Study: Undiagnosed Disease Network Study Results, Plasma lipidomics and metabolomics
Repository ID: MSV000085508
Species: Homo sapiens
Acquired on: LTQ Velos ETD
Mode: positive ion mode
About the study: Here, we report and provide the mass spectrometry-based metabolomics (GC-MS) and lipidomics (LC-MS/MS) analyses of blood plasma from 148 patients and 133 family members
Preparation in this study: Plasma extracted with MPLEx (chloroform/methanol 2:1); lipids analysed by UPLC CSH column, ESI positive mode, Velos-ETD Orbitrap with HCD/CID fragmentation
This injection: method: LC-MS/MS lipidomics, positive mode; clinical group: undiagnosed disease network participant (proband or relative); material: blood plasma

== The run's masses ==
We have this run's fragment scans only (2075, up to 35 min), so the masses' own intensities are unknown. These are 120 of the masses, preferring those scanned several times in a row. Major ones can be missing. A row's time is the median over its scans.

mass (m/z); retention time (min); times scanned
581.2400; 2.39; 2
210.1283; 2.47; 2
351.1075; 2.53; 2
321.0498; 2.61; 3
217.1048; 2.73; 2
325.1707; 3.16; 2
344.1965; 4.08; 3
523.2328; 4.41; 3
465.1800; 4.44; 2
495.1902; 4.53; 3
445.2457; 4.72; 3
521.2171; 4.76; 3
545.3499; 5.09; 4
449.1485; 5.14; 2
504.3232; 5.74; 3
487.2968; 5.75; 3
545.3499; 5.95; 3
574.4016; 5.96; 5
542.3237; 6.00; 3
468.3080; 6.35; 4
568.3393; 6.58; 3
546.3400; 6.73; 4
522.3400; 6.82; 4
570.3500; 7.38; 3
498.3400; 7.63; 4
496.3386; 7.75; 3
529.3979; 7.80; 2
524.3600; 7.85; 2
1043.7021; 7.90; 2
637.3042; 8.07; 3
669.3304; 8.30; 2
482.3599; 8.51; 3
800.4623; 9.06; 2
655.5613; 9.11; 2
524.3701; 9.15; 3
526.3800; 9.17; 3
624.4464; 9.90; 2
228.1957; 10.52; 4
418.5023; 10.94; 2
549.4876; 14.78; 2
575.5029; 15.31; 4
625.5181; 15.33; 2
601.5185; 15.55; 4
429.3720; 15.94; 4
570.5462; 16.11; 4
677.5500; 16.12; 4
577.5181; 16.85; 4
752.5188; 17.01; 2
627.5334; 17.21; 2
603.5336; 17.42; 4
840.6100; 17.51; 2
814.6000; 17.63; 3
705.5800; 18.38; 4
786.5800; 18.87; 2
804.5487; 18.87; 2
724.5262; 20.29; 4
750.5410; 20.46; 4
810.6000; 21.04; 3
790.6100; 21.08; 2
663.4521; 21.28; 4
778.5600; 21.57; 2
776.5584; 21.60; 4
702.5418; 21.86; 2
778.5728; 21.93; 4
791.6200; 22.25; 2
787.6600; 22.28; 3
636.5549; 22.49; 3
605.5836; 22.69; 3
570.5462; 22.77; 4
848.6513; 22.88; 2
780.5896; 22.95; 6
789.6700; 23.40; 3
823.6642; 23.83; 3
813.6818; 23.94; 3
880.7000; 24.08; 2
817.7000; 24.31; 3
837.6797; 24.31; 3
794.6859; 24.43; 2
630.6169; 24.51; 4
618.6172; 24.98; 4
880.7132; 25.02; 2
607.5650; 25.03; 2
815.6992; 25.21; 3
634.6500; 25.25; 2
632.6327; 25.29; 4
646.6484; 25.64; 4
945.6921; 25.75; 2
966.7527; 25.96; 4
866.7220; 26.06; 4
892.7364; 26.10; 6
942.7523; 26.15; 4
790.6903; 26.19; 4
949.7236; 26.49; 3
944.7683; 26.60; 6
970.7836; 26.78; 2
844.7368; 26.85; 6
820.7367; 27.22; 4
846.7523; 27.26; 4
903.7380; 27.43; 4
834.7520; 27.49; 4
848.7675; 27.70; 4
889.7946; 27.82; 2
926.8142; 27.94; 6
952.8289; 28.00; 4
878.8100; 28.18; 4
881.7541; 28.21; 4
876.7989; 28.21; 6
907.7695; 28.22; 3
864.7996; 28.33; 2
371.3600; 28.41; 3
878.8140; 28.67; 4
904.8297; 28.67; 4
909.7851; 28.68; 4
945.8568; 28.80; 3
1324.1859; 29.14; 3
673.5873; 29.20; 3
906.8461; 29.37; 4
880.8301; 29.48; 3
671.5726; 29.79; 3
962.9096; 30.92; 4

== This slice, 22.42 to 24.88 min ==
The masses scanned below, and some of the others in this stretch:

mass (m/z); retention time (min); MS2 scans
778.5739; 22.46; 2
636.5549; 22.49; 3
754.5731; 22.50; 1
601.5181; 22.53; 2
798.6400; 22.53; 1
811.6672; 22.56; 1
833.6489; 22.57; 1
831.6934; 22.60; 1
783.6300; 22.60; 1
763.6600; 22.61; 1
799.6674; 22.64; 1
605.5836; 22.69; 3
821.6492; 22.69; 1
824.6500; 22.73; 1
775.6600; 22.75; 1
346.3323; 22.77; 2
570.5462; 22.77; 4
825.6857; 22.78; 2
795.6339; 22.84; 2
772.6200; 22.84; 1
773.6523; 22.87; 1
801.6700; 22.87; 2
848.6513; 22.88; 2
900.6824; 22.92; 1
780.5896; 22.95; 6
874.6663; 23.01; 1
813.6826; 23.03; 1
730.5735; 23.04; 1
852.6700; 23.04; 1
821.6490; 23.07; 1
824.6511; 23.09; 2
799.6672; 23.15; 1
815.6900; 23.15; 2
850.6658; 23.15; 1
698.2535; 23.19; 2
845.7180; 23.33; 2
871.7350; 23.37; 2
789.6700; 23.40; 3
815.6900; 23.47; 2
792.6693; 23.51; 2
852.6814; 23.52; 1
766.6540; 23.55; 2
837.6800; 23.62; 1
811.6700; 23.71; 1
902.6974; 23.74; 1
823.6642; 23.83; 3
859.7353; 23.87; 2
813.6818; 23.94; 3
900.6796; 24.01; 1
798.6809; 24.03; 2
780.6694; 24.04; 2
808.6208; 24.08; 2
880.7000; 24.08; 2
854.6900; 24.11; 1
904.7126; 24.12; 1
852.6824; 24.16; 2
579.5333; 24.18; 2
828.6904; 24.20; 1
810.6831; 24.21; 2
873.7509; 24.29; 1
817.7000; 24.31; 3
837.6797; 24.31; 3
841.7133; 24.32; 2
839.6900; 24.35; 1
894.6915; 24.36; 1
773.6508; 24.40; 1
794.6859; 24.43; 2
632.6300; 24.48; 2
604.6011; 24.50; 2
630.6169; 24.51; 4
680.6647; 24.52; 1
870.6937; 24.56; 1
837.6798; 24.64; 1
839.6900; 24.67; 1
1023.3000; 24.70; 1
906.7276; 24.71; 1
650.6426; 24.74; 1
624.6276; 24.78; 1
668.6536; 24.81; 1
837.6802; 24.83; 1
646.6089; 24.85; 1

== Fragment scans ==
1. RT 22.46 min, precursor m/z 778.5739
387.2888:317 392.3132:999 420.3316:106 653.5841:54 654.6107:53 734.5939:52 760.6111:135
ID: Tentative composition C45H81NO7P+.

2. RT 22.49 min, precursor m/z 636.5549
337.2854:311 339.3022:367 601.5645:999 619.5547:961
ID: Reads as inorganic or metal-containing ion.

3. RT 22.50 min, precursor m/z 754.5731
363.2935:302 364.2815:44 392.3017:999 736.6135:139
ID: Tentative composition C43H81NO7P+.

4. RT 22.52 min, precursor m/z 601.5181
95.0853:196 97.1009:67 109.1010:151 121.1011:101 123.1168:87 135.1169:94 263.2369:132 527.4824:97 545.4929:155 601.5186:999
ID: Tentative composition C39H69O4+.
Peaks: 95.0853: C7H11+ | 97.1009: C7H13+ | 109.1010: C8H13+ | 121.1011: C9H13+ | 123.1168: C9H15+ | 135.1169: C10H15+ | 263.2369: C18H31O+ | 527.4824: C36H63O2+ (C3H6O2 lost) | 545.4929: C36H65O3+ (C3H4O lost) | 601.5186: C39H69O4+ precursor

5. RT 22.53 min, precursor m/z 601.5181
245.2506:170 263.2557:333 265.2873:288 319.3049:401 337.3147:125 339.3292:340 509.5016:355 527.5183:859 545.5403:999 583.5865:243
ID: Tentative composition C39H69O4+. Some main peaks are unassigned, so the spectrum may be mixed.

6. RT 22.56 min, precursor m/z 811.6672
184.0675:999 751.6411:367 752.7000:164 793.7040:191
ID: Tentative composition C47H92N2O6P+.

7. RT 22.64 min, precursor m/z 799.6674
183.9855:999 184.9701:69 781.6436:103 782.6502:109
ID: Ion formula C46H92N2O6P+; adduct and structure open. A better scan would help confirm this. Some main peaks are unassigned, so the spectrum may be mixed.

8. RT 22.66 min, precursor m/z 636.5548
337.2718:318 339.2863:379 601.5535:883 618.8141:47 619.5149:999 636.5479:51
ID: Tentative composition C39H74NO5+. A better scan would help confirm this.

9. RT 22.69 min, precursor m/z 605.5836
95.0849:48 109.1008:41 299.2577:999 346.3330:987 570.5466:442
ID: Reads as inorganic or metal-containing ion. A better scan would help confirm this.

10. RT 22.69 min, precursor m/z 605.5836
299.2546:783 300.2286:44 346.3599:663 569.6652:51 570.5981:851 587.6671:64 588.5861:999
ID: Reads as inorganic or metal-containing ion.

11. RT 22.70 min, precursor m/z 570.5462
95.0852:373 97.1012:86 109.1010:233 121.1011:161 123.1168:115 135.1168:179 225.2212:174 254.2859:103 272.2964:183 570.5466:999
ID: By mass alone: 135.1168 C10H15+, 123.1168 C9H15+, 121.1011 C9H13+, 109.1010 C8H13+, 97.1012 C7H13+, 95.0852 C7H11+.

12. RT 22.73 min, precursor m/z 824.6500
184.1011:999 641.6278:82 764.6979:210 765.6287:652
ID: Tentative composition C48H91NO7P+. A better scan would help confirm this.

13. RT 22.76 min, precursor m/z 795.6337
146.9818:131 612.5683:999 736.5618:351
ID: Ion C44H89N2NaO6P+, likely [M+Na]+ of C44H89N2O6P; structure open. Likely class: Sphingolipids.
Peaks: 146.9818: C2H5NaO4P+ | 736.5618: C41H80NNaO6P+ (C3H9N lost)

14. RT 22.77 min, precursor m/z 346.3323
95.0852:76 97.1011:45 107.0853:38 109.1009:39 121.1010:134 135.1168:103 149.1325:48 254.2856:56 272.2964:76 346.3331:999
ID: By mass alone: 135.1168 C10H15+, 121.1010 C9H13+, 109.1009 C8H13+, 107.0853 C8H11+, 97.1011 C7H13+, 95.0852 C7H11+.

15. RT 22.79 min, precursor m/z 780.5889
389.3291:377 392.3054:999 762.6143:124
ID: Ion formula C45H83NO7P+; adduct and structure open. Likely class: Glycerophospholipids. A better scan would help confirm this.
Peaks: 389.3291: C25H43NO2+•

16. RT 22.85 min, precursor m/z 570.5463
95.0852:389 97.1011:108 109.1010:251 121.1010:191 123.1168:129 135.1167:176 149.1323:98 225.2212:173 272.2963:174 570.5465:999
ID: Tentative formulas, best first: C35H72NO4+, score 0.32. By mass alone: 149.1323 C11H17+, 135.1167 C10H15+, 123.1168 C9H15+, 121.1010 C9H13+, 109.1010 C8H13+, 97.1011 C7H13+, 95.0852 C7H11+.

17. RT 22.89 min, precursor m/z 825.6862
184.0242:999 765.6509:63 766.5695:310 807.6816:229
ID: Tentative composition C48H94N2O6P+. A better scan would help confirm this.

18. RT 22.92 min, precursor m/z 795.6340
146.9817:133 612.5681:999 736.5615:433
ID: Ion C44H89N2NaO6P+, likely [M+Na]+ of C44H89N2O6P; structure open. Likely class: Sphingolipids.
Peaks: 146.9817: C2H5NaO4P+ | 612.5681: C39H75NNaO2+ (C5H14NO4P lost) | 736.5615: C41H80NNaO6P+ (C3H9N lost)

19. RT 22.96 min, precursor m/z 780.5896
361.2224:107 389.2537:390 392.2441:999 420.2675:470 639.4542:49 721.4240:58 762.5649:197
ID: Ion formula C45H83NO7P+; adduct and structure open. A better scan would help confirm this.

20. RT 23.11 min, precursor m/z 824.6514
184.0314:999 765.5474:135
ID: Tentative composition C48H91NO7P+.

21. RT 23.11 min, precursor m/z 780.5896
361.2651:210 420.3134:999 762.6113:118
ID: Tentative composition C45H83NO7P+.

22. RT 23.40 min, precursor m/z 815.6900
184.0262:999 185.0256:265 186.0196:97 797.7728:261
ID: Tentative composition C47H94N2O6P+. What was isolated is the M+2 isotope of that ion.

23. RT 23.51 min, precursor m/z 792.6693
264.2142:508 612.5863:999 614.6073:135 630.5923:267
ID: Ion formula C48H90NO7+; adduct and structure open. A better scan would help confirm this.

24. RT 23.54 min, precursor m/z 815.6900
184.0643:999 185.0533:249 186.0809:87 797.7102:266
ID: A weak lead: SM 42:2;O2, C47H93N2O6P, [M+H]+. What was isolated is the M+2 isotope of that ion.

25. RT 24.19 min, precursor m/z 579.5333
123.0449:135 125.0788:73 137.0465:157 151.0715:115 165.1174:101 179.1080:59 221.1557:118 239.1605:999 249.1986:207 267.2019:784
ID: Ion formula C37H71O4+; adduct and structure open. A better scan would help confirm this.

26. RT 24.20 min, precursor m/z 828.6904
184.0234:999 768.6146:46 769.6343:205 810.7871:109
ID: Tentative composition C48H94NO9+. This ion alone may not settle the call.
Peaks: 184.0234: C7H6NO5+

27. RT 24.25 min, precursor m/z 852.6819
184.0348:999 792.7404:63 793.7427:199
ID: Ion formula C50H95NO7P+; adduct and structure open. A better scan would help confirm this.

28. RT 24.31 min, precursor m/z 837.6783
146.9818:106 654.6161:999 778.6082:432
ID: Likely the lipid SM 42:1;O2 (C47H95N2O6P, [M+Na]+).
Peaks: 146.9818: C2H5NaO4P+ | 778.6082: C44H86NNaO6P+ (C3H9N lost)

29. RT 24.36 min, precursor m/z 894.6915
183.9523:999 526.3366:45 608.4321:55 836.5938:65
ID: Tentative composition C52H97NO8P+. A better scan would help confirm this. Some main peaks are unassigned, so the spectrum may be mixed.

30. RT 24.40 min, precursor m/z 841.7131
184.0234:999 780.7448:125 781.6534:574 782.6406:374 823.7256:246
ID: Tentative composition C49H98N2O6P+.

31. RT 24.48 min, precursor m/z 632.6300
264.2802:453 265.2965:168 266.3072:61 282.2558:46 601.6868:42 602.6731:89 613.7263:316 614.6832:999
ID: Ion formula C42H82NO2+; adduct and structure open. A better scan would help confirm this. Some main peaks are unassigned, so the spectrum may be mixed.

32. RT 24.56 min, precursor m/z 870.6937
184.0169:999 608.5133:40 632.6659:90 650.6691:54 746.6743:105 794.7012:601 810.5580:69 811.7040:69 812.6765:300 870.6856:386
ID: Tentative composition C50H97NO8P+. A better scan would help confirm this.

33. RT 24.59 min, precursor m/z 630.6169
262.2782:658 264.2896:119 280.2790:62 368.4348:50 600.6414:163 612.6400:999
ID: Reads as inorganic or metal-containing ion.

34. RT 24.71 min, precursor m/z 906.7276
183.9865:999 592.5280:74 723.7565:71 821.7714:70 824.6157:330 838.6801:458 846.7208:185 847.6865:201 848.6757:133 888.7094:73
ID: Tentative composition C54H101NO7P+. A better scan would help confirm this.

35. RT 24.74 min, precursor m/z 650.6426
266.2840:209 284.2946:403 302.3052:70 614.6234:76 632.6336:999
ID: A weak lead: Cer 42:1;O2, C42H83NO3, [M+H]+.
Peaks: 266.2840: C18H36N+ | 284.2946: C18H38NO+ | 302.3052: C18H40NO2+ | 614.6234: C42H80NO+ (2 H2O lost) | 632.6336: C42H82NO2+ (H2O lost)

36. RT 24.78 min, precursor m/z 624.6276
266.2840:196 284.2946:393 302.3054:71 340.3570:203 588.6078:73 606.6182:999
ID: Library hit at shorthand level: Cer 40:0;O2 | C40H81NO3 | [M+H]+. Compound class: ceramide.
Peaks: 266.2840: C18H36N+ | 284.2946: C18H38NO+ | 302.3054: C18H40NO2+ | 340.3570: C22H46NO+ | 588.6078: C40H78NO+ (2 H2O lost) | 606.6182: C40H80NO2+ (H2O lost)

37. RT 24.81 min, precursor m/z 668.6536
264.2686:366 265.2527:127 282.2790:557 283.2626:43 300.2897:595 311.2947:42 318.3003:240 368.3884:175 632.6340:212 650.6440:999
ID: Likely the lipid Cer 42:0;O3 (C42H85NO4, [M+H]+).
Peaks: 264.2686: C18H34N+ | 265.2527: C18H33O+ | 282.2790: C18H36NO+ | 283.2626: C18H35O2+ | 300.2897: C18H38NO2+ | 311.2947: C20H39O2+ | 318.3003: C18H40NO3+ | 368.3884: C24H50NO+ | 632.6340: C42H82NO2+ (2 H2O lost) | 650.6440: C42H84NO3+ (H2O lost)

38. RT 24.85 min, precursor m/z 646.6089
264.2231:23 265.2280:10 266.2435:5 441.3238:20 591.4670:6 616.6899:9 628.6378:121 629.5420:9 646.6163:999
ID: Elutes with scan 36, and together they fit one molecule, C40H81NO3, as [M+H]+ there and [M+Na]+ here. Going by this scan only: Tentative composition C42H80NO3+. A better scan would help confirm this.

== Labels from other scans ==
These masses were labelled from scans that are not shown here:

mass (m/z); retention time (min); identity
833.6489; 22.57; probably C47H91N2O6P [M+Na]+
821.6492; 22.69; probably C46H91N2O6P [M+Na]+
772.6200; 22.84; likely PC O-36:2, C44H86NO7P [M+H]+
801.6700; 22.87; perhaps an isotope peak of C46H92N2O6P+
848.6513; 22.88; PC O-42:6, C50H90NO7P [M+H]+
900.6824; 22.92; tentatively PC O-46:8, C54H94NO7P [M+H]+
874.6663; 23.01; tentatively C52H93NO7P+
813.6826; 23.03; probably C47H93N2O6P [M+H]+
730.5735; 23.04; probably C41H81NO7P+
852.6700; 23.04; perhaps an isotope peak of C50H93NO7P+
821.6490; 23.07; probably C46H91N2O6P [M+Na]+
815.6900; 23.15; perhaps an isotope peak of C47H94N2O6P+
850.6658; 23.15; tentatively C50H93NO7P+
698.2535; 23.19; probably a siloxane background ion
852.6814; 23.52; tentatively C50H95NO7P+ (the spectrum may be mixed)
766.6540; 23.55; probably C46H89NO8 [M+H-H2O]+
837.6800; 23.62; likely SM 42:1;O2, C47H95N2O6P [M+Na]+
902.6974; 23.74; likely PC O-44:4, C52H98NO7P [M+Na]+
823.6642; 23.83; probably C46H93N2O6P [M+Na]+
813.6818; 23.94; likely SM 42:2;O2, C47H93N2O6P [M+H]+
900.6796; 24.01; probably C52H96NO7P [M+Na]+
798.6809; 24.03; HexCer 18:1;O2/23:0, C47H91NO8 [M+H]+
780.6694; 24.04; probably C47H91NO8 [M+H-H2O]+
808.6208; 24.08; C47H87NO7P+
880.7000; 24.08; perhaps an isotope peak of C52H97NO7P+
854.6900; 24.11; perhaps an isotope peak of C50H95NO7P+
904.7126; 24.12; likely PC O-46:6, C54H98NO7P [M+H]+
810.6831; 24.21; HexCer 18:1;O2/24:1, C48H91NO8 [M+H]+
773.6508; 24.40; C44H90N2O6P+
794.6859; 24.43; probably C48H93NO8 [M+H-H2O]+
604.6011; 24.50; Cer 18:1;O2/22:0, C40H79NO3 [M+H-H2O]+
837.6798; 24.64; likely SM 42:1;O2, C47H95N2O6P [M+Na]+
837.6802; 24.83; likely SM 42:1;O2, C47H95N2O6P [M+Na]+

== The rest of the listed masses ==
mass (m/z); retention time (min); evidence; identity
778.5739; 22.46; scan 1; tentatively C45H81NO7P+
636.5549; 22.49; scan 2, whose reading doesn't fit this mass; unknown
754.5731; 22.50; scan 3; tentatively C43H81NO7P+
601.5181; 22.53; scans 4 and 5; tentatively C39H69O4+
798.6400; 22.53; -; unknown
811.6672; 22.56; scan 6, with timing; probably [M+H]+ of the molecule that gives 833.6489 (C47H91N2O6P)
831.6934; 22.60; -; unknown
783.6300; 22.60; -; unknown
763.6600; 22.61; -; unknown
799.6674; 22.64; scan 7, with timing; probably [M+H]+ of the molecule that gives 821.6492 (C46H91N2O6P)
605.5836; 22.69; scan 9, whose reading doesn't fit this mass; unknown
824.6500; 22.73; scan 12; tentatively C48H91NO7P+
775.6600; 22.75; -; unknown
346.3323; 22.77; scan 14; unknown
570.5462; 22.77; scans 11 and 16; unknown
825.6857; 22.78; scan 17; tentatively C48H94N2O6P+
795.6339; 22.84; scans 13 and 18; probably C44H89N2O6P [M+Na]+
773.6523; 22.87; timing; probably [M+H]+ of the molecule that gives 795.6339 (C44H89N2O6P)
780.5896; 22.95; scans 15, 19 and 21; probably C45H83NO7P+
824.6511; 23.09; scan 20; tentatively C48H91NO7P+
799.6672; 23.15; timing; probably [M+H]+ of the molecule that gives 821.6490 (C46H91N2O6P)
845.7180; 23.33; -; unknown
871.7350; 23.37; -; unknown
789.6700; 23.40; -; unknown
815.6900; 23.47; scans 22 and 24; perhaps an isotope peak of C47H94N2O6P+
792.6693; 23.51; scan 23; probably C48H90NO7+
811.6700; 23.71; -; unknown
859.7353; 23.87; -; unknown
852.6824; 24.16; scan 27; probably C50H95NO7P+
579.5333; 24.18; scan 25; probably C37H71O4+
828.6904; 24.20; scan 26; tentatively C48H94NO9+
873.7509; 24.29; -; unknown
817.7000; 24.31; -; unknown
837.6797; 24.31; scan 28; likely SM 42:1;O2, C47H95N2O6P [M+Na]+
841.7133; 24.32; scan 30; tentatively C49H98N2O6P+
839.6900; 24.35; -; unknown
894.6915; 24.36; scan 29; tentatively C52H97NO8P+ (the spectrum may be mixed)
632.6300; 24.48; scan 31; probably C42H82NO2+ (the spectrum may be mixed)
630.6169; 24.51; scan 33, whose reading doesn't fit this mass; unknown
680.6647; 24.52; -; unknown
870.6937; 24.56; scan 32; tentatively C50H97NO8P+
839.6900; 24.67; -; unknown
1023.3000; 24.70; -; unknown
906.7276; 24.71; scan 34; tentatively C54H101NO7P+
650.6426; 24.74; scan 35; tentatively Cer 42:1;O2, C42H83NO3 [M+H]+
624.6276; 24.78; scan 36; putatively Cer 40:0;O2, C40H81NO3 [M+H]+
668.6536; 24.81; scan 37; likely Cer 42:0;O3, C42H85NO4 [M+H]+
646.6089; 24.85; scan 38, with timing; tentatively C42H80NO3+, though it may just be [M+Na]+ of the molecule that gives 624.6276 (putatively Cer 40:0;O2)

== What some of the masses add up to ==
- At 22.57 min, 2 masses probably come from one molecule, C47H91N2O6P: 833.6489 [M+Na]+ and 811.6672 [M+H]+.
- At 22.69 min, 2 masses probably come from one molecule, C46H91N2O6P: 821.6492 [M+Na]+ and 799.6674 [M+H]+.
- At 22.84 min, 2 masses probably come from one molecule, C44H89N2O6P: 795.6339 [M+Na]+ and 773.6523 [M+H]+.
- At 23.07 min, 2 masses probably come from one molecule, C46H91N2O6P: 821.6490 [M+Na]+ and 799.6672 [M+H]+.